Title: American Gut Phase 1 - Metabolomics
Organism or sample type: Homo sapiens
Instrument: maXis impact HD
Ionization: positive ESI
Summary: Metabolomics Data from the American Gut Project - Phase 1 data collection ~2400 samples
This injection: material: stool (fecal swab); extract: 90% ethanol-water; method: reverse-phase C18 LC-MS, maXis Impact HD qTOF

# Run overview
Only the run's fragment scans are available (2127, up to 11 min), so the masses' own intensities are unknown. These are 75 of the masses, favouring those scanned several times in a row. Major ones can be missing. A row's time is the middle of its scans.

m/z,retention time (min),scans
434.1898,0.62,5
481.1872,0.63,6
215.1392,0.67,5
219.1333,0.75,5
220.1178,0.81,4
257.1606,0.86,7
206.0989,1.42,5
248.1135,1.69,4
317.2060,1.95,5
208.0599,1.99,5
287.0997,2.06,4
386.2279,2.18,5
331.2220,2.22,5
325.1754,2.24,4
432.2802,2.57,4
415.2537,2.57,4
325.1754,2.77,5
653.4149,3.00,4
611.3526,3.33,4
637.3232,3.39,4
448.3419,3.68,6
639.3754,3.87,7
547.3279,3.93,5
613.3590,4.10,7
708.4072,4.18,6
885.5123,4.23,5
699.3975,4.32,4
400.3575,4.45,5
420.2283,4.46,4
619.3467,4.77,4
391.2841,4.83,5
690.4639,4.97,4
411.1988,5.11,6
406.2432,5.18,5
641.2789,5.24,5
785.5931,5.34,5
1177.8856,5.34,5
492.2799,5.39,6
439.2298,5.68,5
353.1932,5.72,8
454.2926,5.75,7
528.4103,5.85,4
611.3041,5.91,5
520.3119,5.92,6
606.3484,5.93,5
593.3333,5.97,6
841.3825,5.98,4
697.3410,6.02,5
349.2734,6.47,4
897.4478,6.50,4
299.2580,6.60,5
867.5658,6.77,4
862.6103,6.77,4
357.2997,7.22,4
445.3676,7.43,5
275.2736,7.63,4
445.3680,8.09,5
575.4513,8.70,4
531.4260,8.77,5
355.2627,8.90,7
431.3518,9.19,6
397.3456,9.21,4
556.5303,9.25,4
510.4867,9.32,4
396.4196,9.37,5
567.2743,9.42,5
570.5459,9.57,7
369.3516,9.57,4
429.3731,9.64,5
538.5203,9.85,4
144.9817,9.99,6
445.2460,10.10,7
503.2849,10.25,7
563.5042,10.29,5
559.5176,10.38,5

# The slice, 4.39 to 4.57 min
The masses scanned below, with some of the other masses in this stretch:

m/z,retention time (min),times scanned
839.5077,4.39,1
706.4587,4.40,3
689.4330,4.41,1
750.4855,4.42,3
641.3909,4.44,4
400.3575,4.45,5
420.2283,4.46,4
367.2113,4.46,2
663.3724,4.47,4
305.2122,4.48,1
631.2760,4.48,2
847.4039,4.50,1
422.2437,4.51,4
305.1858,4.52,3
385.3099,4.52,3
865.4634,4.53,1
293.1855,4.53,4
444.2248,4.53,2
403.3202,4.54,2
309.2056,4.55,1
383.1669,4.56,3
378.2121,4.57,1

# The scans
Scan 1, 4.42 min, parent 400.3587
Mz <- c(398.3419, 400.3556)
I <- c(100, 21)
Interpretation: Tentative composition C27H46NO+. A better scan would help confirm this.

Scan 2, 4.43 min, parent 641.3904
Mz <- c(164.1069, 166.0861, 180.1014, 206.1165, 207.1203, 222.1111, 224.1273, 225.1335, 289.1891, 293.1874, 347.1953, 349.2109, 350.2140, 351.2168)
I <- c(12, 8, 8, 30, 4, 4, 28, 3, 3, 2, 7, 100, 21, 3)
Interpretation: Likely formula C35H52N4O7 ([M+H]+, ion C35H53N4O7+). Confidence 0.76. Likely class: Tetrapyrroles and derivatives.
Annotated peaks: 349.2109 C19H29N2O4+ | 347.1953 C19H27N2O4+ | 224.1273 C12H18NO3+ | 222.1111 C12H16NO3+ | 206.1165 C12H16NO2+ | 180.1014 C10H14NO2+ | 166.0861 C9H12NO2+ | 164.1069 C10H14NO+

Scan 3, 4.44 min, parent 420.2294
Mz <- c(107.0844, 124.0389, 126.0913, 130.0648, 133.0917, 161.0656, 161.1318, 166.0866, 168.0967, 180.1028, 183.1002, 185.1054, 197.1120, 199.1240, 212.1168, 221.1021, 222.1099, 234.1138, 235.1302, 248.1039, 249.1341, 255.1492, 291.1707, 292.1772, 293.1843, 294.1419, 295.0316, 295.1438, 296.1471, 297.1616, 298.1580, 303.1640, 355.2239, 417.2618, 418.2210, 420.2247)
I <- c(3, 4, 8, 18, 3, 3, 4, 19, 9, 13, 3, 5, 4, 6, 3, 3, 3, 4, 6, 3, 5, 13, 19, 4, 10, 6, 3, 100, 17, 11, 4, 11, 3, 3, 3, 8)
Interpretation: Tentative composition C25H30N3O3+. Confidence 0.82.
Annotated peaks: 297.1616 C23H21+ | 295.1438 C18H19N2O2+ | 293.1843 C16H25N2O3+ | 291.1707 C16H23N2O3+ | 255.1492 C16H19N2O+ | 166.0866 C9H12NO2+ | 130.0648 C9H8N+ | 126.0913 C7H12NO+ | 124.0389 C6H6NO2+

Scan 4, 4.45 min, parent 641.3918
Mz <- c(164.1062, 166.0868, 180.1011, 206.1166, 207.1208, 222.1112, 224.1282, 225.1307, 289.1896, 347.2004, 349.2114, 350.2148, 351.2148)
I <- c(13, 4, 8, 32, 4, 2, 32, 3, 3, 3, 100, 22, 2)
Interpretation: Likely formula C35H52N4O7 ([M+H]+, ion C35H53N4O7+). Confidence 0.76. Likely class: Tetrapyrroles and derivatives.
Annotated peaks: 349.2114 C19H29N2O4+ | 224.1282 C12H18NO3+ | 206.1166 C12H16NO2+ | 180.1011 C10H14NO2+ | 164.1062 C10H14NO+

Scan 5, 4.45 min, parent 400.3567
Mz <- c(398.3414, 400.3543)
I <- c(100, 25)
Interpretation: Composition C27H46NO+; not identified further. A better scan would help confirm this.

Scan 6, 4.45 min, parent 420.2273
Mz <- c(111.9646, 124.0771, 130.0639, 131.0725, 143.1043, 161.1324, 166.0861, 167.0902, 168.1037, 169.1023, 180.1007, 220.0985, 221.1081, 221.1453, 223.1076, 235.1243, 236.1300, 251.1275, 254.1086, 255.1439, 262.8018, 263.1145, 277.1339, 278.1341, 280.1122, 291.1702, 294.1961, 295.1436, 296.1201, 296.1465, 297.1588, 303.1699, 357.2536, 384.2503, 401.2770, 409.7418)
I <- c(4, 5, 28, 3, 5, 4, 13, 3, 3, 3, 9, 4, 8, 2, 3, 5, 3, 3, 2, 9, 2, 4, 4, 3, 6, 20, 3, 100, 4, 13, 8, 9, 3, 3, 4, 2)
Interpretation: Tentative composition C25H30N3O3+. Confidence 0.82.
Annotated peaks: 303.1699 C17H23N2O3+ | 297.1588 C18H21N2O2+ | 295.1436 C18H19N2O2+ | 291.1702 C16H23N2O3+ | 180.1007 C10H14NO2+ | 166.0861 C9H12NO2+ | 130.0639 C9H8N+

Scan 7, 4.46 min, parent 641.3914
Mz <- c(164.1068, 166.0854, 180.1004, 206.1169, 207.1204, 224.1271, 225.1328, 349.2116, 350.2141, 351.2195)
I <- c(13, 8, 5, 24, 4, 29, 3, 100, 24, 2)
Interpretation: Likely formula C35H52N4O7 ([M+H]+, ion C35H53N4O7+). Confidence 0.76. Likely class: Tetrapyrroles and derivatives.
Annotated peaks: 349.2116 C19H29N2O4+ | 224.1271 C12H18NO3+ | 206.1169 C12H16NO2+ | 166.0854 C9H12NO2+ | 164.1068 C10H14NO+

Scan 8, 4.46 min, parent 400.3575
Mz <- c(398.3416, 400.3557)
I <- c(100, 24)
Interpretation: Composition C27H46NO+; not identified further. A better scan would help confirm this.

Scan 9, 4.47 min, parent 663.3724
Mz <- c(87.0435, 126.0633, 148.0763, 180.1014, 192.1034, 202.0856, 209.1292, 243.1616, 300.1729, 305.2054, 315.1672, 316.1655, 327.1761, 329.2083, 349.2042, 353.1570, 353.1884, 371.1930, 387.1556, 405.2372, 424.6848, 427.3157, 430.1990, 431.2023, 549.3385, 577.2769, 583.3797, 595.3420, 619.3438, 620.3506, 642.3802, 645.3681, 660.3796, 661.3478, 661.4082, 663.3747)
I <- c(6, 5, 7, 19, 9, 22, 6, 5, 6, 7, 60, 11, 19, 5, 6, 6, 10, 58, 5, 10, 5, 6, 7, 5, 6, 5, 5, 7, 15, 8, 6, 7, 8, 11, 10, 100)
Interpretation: Comes out with scan 2, and together they fit one molecule, C35H52N4O7, as [M+H]+ there and [M+Na]+ here. So this ion is probably C35H52N4NaO7+.
Annotated peaks: 663.3747 C35H52N4NaO7+ (precursor) | 595.3420 C31H48N4NaO6+ (C4H4O lost) | 549.3385 C30H46N4NaO4+ | 430.1990 C25H29NNaO4+ | 349.2042 C12H30N4NaO6+ | 327.1761 C15H28NaO6+ | 315.1672 C16H24N2NaO3+ | 305.2054 C14H29N2O5+ | 202.0856 C12H12NO2+ | 180.1014 C10H14NO2+ | 126.0633 C3H9N3NaO+ | 87.0435 C4H7O2+

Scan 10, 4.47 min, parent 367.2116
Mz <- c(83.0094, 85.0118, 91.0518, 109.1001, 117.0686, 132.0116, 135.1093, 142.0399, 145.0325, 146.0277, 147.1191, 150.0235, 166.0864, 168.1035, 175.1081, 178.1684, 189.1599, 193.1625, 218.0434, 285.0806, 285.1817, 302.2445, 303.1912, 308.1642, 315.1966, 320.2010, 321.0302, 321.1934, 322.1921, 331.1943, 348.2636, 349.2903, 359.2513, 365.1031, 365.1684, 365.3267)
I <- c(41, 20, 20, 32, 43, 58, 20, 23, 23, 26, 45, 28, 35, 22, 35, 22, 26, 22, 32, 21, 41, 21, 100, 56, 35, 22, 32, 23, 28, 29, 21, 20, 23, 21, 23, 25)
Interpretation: Tentative composition C20H31O6+. A better scan would help confirm this. Some main peaks are unassigned, so the spectrum may be mixed.

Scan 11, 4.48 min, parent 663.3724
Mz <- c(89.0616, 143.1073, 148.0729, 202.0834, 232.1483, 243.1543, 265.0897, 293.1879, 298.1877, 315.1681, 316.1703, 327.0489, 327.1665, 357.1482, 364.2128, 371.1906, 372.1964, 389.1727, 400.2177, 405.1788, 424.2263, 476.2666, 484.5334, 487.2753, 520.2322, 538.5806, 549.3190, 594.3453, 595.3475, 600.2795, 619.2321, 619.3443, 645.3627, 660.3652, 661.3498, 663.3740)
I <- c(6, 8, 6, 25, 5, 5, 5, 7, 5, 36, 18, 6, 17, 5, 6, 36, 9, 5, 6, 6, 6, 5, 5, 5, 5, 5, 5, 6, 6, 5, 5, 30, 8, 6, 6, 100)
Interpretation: Appears at about the same time as scan 2, and the two masses fit one molecule, C35H52N4O7, as [M+H]+ there and [M+Na]+ here. So this ion is probably C35H52N4NaO7+.
Annotated peaks: 663.3740 C35H52N4NaO7+ (precursor) | 645.3627 C35H50N4NaO6+ (H2O lost) | 487.2753 C25H40N2NaO6+ | 476.2666 C32H34N3O+ | 424.2263 C18H33N4NaO6+• | 400.2177 C20H31N3NaO4+ | 357.1482 C24H21O3+ | 298.1877 C16H25N3NaO+ | 265.0897 C9H14N4NaO4+ | 202.0834 C10H13NNaO2+ | 148.0729 C7H11NNaO+

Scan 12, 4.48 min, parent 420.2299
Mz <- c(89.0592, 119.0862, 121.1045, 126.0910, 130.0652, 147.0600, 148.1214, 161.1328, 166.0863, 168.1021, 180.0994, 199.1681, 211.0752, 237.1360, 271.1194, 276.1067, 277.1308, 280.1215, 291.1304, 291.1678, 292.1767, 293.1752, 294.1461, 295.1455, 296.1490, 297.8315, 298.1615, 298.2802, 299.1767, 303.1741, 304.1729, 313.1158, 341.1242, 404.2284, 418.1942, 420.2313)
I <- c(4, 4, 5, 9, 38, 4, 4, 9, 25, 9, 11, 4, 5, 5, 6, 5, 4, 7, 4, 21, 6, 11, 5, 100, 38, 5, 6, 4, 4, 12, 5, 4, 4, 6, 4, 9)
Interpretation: Tentative composition C25H30N3O3+. Confidence 0.82.
Annotated peaks: 420.2313 C25H30N3O3+ (precursor) | 303.1741 C22H23O+ | 295.1455 C23H19+ | 293.1752 C20H23NO+• | 291.1678 C16H23N2O3+ | 211.0752 C14H11O2+ | 168.1021 C9H14NO2+ | 166.0863 C9H12NO2+ | 161.1328 C12H17+ | 130.0652 C9H8N+ | 126.0910 C7H12NO+

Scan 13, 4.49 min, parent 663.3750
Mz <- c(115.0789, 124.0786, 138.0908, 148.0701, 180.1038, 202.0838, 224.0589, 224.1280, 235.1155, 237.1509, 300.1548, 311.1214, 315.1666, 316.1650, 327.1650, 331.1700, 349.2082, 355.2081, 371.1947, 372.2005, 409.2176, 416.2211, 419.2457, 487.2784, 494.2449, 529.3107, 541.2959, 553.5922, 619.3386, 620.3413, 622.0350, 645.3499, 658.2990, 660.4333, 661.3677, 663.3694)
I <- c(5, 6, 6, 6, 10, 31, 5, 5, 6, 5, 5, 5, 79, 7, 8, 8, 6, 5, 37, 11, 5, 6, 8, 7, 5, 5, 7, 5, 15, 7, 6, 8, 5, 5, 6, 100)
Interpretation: Comes out with scan 2, and together they fit one molecule, C35H52N4O7, as [M+H]+ there and [M+Na]+ here. So this ion is probably C35H52N4NaO7+.
Annotated peaks: 663.3694 C35H52N4NaO7+ (precursor) | 541.2959 C27H42N4NaO6+ | 419.2457 C16H36N4NaO7+ | 416.2211 C27H30NO3+ | 235.1155 C9H16N4NaO2+ | 224.1280 C12H18NO3+ | 202.0838 C10H13NNaO2+ | 138.0908 C8H12NO+

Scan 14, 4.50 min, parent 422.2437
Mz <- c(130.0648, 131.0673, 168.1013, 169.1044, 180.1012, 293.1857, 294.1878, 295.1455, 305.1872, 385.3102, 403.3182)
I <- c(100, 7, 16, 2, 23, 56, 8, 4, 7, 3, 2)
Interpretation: Likely formula C25H31N3O3 ([M+H]+, ion C25H32N3O3+). Confidence 0.89.
Annotated peaks: 293.1857 C16H25N2O3+ | 180.1012 C10H14NO2+ | 168.1013 C9H14NO2+ | 130.0648 C9H8N+

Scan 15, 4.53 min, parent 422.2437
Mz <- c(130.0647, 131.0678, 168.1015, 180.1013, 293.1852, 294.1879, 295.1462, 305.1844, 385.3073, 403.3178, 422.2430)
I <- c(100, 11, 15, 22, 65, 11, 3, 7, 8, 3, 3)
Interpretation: Likely formula C25H31N3O3 ([M+H]+, ion C25H32N3O3+). Confidence 0.88.
Annotated peaks: 422.2430 C25H32N3O3+ (precursor) | 305.1844 C17H25N2O3+ | 293.1852 C16H25N2O3+ | 180.1013 C10H14NO2+ | 168.1015 C9H14NO2+ | 130.0647 C9H8N+

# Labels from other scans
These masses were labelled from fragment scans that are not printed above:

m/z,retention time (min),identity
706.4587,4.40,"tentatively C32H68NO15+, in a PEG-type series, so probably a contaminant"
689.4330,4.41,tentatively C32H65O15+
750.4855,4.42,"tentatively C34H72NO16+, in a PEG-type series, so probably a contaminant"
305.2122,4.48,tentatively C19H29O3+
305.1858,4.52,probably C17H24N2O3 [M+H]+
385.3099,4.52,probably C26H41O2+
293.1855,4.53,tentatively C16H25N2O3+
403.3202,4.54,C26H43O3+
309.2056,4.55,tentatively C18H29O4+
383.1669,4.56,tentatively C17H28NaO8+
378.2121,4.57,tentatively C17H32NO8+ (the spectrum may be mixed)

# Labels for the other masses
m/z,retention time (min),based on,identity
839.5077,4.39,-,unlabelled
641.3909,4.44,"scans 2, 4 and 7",probably C35H52N4O7 [M+H]+
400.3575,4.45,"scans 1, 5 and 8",tentatively C27H46NO+
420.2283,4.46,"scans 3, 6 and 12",tentatively C25H30N3O3+
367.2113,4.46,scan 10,tentatively C20H31O6+ (the spectrum may be mixed)
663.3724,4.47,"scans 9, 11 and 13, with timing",probably [M+Na]+ of the molecule that gives 641.3909 (C35H52N4O7)
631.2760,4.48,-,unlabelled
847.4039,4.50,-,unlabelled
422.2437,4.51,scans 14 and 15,probably C25H31N3O3 [M+H]+
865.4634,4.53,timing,probably [2M+Na]+ of the molecule that gives 422.2437 (C25H31N3O3)
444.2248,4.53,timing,probably [M+Na]+ of the molecule that gives 422.2437 (C25H31N3O3)

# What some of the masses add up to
- At 4.44 min, 2 masses probably come from one molecule, C35H52N4O7: 641.3909 [M+H]+ and 663.3724 [M+Na]+.
- At 4.51 min, 3 masses probably come from one molecule, C25H31N3O3: 422.2437 [M+H]+, 444.2248 [M+Na]+ and 865.4634 [2M+Na]+.